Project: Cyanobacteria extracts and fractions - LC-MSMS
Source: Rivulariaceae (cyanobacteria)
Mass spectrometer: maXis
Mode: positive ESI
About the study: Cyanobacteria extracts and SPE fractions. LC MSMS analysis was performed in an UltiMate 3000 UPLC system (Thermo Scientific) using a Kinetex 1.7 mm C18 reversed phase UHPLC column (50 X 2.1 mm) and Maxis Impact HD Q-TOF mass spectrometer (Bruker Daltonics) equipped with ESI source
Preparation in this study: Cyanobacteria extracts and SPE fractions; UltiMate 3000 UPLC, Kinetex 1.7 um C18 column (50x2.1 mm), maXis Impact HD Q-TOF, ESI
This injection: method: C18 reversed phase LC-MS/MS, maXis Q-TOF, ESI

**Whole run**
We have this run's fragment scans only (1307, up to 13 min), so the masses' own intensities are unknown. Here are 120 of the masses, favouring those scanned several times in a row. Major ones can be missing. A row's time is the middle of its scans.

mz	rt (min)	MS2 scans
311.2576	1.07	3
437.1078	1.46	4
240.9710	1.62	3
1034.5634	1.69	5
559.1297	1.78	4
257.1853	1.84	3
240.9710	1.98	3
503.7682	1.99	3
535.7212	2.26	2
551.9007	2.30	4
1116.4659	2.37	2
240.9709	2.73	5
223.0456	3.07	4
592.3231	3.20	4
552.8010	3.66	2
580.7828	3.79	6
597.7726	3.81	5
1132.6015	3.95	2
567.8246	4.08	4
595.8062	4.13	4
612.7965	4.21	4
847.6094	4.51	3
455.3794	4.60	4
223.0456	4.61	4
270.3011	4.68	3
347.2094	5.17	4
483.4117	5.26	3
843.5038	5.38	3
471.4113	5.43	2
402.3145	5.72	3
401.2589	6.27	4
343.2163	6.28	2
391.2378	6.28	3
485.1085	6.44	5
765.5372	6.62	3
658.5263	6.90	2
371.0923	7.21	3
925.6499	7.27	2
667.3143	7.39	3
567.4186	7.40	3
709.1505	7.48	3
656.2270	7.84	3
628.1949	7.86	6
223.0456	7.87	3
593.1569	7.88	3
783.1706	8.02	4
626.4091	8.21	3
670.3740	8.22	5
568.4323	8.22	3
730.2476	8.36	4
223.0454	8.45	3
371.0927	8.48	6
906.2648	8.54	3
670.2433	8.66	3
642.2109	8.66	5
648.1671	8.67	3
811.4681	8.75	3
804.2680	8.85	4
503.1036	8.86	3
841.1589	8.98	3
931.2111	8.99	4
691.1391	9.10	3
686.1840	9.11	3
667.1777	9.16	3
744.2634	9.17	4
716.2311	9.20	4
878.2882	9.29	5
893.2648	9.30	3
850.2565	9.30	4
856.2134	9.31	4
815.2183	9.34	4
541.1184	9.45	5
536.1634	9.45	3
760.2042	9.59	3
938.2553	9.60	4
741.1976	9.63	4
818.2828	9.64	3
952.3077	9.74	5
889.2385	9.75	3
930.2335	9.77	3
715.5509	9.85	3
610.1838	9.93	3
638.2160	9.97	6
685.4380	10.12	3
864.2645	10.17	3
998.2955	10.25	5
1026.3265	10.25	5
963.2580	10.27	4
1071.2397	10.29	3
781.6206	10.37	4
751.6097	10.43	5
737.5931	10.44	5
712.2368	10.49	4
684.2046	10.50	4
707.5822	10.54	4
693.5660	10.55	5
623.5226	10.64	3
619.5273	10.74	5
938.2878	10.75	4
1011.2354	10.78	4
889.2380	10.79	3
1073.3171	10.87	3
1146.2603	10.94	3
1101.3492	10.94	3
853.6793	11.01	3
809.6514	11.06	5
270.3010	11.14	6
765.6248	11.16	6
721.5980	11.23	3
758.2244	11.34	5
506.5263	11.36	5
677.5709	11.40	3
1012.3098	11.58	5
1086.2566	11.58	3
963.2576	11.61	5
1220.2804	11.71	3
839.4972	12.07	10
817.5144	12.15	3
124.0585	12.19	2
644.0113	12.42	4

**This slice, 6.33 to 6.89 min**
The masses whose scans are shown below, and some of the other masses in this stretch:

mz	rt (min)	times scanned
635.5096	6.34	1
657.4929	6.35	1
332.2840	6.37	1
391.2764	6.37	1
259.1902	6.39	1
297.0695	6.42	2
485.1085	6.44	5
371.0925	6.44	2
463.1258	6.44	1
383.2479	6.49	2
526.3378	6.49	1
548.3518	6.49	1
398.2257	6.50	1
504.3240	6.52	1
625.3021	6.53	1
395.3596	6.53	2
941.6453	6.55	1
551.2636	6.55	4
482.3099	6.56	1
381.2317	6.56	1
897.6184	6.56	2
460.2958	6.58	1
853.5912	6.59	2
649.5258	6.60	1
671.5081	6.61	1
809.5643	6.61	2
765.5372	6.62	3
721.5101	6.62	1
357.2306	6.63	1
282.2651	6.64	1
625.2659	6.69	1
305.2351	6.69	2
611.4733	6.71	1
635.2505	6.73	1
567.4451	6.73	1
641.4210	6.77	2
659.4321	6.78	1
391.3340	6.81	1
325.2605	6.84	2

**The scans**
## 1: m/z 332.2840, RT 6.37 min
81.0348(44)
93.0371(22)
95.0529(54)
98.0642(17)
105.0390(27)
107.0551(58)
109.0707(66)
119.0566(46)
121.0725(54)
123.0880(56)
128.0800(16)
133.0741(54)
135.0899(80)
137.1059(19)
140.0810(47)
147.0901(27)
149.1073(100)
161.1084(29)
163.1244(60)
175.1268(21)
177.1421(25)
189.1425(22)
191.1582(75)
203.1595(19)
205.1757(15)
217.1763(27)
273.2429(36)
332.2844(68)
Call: Unassigned.

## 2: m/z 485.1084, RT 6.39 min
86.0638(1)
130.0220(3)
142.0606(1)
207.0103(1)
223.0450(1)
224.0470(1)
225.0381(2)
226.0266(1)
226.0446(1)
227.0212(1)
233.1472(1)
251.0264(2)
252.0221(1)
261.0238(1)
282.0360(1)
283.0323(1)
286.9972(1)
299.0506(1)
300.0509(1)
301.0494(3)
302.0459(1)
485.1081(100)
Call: Best ion formula, uncertain: C22H22NaO11+. A better scan would help confirm this. Estimated probability 0.75.
Fragment ions:
- 207.0103: C4H8NaO8+
- 223.0450: C7H11O8+
- 261.0238: C9H9O9+
- 299.0506: C14H12NaO6+
- 485.1081: C22H22NaO11+ (precursor)

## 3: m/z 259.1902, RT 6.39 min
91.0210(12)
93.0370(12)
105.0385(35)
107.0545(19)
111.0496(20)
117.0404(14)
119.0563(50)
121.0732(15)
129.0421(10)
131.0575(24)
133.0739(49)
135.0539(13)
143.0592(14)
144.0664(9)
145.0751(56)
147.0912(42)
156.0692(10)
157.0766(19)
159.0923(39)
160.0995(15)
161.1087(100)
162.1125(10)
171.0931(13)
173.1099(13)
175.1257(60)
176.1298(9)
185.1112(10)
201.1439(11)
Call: Fragments with one fitting formula: 147.0912 C9H11N2+.

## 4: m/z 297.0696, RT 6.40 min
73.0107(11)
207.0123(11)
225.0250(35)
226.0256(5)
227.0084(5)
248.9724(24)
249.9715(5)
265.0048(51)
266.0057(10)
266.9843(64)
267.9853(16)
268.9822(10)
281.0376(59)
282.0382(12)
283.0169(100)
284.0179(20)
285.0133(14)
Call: Reads as metal adduct ion. Estimated probability 0.70.

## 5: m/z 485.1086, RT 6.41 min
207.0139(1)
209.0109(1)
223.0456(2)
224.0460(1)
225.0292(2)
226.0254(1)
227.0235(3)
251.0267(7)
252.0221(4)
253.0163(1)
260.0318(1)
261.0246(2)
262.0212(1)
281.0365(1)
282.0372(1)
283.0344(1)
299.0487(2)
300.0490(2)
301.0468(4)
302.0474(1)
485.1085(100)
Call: Best ion formula, uncertain: C22H22NaO11+. A better scan would help confirm this. Estimated probability 0.75.
Fragment ions:
- 207.0139: C6H7O8+
- 223.0456: C7H11O8+
- 261.0246: C9H9O9+
- 485.1085: C22H22NaO11+ (precursor)

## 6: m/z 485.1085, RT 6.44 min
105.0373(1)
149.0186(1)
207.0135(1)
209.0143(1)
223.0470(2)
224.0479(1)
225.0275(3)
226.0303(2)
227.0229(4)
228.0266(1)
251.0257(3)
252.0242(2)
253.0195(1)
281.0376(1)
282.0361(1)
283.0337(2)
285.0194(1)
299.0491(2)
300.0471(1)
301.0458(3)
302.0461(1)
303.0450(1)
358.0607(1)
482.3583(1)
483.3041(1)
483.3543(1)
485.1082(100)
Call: Best ion formula, uncertain: C22H22NaO11+. A better scan would help confirm this.

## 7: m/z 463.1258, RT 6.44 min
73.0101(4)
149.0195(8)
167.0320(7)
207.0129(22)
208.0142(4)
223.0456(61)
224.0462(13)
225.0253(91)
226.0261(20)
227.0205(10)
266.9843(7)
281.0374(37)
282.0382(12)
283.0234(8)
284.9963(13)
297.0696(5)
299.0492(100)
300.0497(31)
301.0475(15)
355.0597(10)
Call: Best ion formula, uncertain: C22H23O11+. Another ion of the same compound would help confirm this.

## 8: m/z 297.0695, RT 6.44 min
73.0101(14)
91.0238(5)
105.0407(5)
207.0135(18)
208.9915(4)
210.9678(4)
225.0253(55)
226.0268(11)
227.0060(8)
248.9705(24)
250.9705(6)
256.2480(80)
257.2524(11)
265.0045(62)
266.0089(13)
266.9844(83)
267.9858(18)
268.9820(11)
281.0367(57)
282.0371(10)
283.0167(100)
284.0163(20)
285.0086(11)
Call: Reads as metal adduct ion. Estimated probability 0.70.

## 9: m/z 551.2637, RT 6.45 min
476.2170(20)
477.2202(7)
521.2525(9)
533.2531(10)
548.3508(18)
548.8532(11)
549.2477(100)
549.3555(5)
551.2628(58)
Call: Tentative formulas, best first: C27H39N2O10+ 0.30; C30H40NaO8+ 0.25.

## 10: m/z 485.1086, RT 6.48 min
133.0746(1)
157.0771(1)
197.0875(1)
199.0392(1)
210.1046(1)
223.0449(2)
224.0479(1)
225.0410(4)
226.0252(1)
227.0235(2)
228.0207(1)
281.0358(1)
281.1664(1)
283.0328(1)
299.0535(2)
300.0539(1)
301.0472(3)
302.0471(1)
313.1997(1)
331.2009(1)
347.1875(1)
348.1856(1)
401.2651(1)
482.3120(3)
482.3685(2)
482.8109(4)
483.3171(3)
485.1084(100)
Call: Best ion formula, uncertain: C22H22NaO11+.

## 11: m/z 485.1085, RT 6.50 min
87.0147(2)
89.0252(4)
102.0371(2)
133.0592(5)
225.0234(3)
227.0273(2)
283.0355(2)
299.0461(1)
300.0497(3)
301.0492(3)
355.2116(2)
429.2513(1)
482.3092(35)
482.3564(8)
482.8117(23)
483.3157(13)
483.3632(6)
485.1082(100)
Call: Best ion formula, uncertain: C22H22NaO11+. A better scan would help confirm this.

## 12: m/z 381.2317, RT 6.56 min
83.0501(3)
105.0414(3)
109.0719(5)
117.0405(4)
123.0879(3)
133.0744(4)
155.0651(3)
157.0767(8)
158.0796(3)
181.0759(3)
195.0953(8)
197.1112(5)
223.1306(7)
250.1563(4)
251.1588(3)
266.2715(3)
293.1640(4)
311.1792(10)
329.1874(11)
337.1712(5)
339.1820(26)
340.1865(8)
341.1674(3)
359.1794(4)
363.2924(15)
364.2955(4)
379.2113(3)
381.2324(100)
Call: Neutral losses: C3H6 to 339.1820. Fragments with one fitting formula: 83.0501 C5H7O+.

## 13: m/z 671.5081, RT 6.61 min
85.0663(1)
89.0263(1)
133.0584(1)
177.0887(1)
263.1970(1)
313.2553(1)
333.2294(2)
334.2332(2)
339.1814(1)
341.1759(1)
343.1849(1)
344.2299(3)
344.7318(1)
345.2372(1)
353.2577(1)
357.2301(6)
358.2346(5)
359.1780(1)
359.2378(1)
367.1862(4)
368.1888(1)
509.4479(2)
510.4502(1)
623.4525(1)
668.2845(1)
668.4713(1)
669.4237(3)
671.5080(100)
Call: Best ion formula, uncertain: C36H72NaO9+. Another ion of the same compound would help confirm this.

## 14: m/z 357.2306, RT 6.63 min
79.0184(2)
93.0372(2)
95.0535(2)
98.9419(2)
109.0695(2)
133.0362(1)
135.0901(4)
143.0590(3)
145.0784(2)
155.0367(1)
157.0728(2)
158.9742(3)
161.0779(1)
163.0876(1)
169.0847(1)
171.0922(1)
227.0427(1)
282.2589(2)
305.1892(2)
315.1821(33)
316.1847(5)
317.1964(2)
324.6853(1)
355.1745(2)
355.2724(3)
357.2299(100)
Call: Likely Rolofylline, CCCn1c(=O)c2nc(C34CC5CC(CC3C5)C4)[nH]c2n(CCC)c1=O (C20H28N4O2, [M+H]+). Estimated probability 0.84.
Fragment ions:
- 79.0184: C5H3O+
- 143.0590: C9H7N2+
- 157.0728: C5H9N4O2+
- 163.0876: C9H11N2O+
- 171.0922: C11H11N2+
- 315.1821: C17H23N4O2+ loss of C3H6
- 317.1964: C17H25N4O2+ loss of C3H4
- 357.2299: C20H29N4O2+ (precursor)
Ranked candidates for C20H28N4O2 [M+H]+:
- Rolofylline, CCCn1c(=O)c2nc(C34CC5CC(CC3C5)C4)[nH]c2n(CCC)c1=O 0.84
- not listed 0.16

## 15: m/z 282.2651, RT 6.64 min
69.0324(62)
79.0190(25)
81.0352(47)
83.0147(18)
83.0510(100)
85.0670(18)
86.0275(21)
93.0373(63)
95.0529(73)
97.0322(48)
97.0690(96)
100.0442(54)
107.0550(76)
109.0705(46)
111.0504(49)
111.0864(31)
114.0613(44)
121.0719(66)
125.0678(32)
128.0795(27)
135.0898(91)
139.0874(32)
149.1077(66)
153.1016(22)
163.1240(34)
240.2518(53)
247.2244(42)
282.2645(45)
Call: Neutral losses: H2O + NH3 to 247.2244, C2H2O to 240.2518. Fragments with one fitting formula: 79.0190 C5H3O+.

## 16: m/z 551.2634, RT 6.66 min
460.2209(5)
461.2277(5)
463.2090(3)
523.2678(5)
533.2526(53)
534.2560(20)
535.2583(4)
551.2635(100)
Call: Tentative formulas, best first: C27H39N2O10+ 0.60. Top candidate: [M+H]+ of C27H38N2O10. Assuming C27H39N2O10+: fragments: 533.2526 C27H37N2O9+, 523.2678 C26H39N2O9+, 463.2090 C23H31N2O8+, 461.2277 C24H33N2O7+.

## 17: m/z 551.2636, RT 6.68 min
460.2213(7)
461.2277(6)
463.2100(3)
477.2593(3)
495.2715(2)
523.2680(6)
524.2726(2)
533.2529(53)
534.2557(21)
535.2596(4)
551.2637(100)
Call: Tentative formulas, best first: C27H39N2O10+ 0.74. Top candidate: [M+H]+ of C27H38N2O10. Assuming C27H39N2O10+: fragments: 533.2529 C27H37N2O9+, 523.2680 C26H39N2O9+, 495.2715 C25H39N2O8+, 477.2593 C25H37N2O7+, 463.2100 C23H31N2O8+, 461.2277 C24H33N2O7+.

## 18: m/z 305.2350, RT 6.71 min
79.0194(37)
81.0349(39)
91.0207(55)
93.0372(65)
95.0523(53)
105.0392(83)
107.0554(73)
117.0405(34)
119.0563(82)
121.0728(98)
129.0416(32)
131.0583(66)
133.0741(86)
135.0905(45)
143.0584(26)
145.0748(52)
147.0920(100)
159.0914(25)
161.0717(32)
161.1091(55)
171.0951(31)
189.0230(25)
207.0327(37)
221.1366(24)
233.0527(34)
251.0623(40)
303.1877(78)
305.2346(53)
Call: Not annotated.

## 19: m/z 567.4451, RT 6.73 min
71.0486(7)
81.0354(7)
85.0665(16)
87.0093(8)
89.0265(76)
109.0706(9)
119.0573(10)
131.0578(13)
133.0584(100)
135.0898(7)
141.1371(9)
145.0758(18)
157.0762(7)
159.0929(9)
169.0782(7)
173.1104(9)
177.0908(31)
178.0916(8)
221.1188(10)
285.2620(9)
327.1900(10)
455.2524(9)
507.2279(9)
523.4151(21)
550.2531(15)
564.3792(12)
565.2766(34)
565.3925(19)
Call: Fragments with one fitting formula: 141.1371 C8H17N2+.

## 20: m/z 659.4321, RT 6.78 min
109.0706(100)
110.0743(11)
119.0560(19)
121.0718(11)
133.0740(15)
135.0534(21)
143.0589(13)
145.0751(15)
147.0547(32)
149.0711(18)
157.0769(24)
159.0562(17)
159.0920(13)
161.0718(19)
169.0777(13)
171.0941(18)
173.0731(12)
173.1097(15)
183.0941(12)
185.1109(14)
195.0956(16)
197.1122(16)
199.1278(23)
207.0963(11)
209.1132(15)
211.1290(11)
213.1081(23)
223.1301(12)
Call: Best ion formula, uncertain: C42H59O6+. Another ion of the same compound would help confirm this. Some main peaks are unassigned, so the spectrum may be mixed.

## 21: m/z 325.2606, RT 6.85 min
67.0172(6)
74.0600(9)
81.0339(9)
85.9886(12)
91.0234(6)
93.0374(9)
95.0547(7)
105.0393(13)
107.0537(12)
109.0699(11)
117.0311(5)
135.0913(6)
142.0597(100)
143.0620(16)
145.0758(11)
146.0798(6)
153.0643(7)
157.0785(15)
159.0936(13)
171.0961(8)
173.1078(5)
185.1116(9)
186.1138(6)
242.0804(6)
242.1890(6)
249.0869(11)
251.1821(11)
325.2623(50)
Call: Fragments with one fitting formula: 142.0597 C5H8N3O2+, 74.0600 C3H8NO+.

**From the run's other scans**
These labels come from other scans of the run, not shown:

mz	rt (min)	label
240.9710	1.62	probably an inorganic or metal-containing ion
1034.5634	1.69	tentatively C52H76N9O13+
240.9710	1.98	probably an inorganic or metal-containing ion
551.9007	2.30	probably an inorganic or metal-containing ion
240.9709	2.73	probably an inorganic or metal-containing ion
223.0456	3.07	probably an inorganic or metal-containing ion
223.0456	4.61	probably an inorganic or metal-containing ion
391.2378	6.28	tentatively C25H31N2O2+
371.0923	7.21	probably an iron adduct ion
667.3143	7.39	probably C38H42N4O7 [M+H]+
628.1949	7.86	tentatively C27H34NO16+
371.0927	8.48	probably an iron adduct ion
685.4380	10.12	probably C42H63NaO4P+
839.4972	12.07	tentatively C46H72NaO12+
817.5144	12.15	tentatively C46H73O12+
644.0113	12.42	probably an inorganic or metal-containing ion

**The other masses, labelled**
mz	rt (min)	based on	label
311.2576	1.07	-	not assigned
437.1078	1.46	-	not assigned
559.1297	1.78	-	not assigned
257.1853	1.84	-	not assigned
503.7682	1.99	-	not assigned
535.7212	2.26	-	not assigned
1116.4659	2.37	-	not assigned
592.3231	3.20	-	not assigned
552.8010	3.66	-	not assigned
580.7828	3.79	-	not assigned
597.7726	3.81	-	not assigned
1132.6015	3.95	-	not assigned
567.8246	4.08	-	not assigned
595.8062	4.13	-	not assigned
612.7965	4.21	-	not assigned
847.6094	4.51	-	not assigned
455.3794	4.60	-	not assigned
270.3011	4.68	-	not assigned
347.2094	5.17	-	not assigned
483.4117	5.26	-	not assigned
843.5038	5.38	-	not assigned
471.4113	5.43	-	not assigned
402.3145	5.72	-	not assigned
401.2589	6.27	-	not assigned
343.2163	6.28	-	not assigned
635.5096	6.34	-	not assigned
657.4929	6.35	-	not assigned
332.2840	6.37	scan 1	not assigned
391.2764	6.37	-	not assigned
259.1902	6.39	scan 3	not assigned
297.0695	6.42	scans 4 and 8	probably a metal adduct ion
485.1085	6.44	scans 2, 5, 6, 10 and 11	tentatively C22H22NaO11+
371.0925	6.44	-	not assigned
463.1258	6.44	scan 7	tentatively C22H23O11+
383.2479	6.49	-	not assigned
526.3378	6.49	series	likely an ethoxylated polymer, one of a series 44.026 Da apart in neutral mass
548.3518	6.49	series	likely an ethoxylated polymer, one of a series 44.026 Da apart in neutral mass
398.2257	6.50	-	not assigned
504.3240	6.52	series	likely an ethoxylated polymer, one of a series 44.026 Da apart in neutral mass
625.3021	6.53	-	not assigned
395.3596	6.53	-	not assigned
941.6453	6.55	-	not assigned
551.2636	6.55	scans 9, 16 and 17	not assigned
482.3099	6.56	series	likely an ethoxylated polymer, one of a series 44.026 Da apart in neutral mass
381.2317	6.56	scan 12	not assigned
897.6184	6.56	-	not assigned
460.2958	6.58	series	likely an ethoxylated polymer, one of a series 44.026 Da apart in neutral mass
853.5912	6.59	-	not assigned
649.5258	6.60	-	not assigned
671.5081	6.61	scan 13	tentatively C36H72NaO9+
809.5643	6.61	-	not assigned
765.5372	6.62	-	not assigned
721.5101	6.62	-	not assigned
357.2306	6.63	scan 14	likely Rolofylline, C20H28N4O2 [M+H]+
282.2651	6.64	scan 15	not assigned
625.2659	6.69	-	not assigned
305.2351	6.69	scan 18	not assigned
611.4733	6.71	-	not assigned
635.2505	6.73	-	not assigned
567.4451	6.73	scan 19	not assigned
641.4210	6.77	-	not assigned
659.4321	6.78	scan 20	tentatively C42H59O6+ (the spectrum may be mixed)
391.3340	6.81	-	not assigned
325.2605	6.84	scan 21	not assigned
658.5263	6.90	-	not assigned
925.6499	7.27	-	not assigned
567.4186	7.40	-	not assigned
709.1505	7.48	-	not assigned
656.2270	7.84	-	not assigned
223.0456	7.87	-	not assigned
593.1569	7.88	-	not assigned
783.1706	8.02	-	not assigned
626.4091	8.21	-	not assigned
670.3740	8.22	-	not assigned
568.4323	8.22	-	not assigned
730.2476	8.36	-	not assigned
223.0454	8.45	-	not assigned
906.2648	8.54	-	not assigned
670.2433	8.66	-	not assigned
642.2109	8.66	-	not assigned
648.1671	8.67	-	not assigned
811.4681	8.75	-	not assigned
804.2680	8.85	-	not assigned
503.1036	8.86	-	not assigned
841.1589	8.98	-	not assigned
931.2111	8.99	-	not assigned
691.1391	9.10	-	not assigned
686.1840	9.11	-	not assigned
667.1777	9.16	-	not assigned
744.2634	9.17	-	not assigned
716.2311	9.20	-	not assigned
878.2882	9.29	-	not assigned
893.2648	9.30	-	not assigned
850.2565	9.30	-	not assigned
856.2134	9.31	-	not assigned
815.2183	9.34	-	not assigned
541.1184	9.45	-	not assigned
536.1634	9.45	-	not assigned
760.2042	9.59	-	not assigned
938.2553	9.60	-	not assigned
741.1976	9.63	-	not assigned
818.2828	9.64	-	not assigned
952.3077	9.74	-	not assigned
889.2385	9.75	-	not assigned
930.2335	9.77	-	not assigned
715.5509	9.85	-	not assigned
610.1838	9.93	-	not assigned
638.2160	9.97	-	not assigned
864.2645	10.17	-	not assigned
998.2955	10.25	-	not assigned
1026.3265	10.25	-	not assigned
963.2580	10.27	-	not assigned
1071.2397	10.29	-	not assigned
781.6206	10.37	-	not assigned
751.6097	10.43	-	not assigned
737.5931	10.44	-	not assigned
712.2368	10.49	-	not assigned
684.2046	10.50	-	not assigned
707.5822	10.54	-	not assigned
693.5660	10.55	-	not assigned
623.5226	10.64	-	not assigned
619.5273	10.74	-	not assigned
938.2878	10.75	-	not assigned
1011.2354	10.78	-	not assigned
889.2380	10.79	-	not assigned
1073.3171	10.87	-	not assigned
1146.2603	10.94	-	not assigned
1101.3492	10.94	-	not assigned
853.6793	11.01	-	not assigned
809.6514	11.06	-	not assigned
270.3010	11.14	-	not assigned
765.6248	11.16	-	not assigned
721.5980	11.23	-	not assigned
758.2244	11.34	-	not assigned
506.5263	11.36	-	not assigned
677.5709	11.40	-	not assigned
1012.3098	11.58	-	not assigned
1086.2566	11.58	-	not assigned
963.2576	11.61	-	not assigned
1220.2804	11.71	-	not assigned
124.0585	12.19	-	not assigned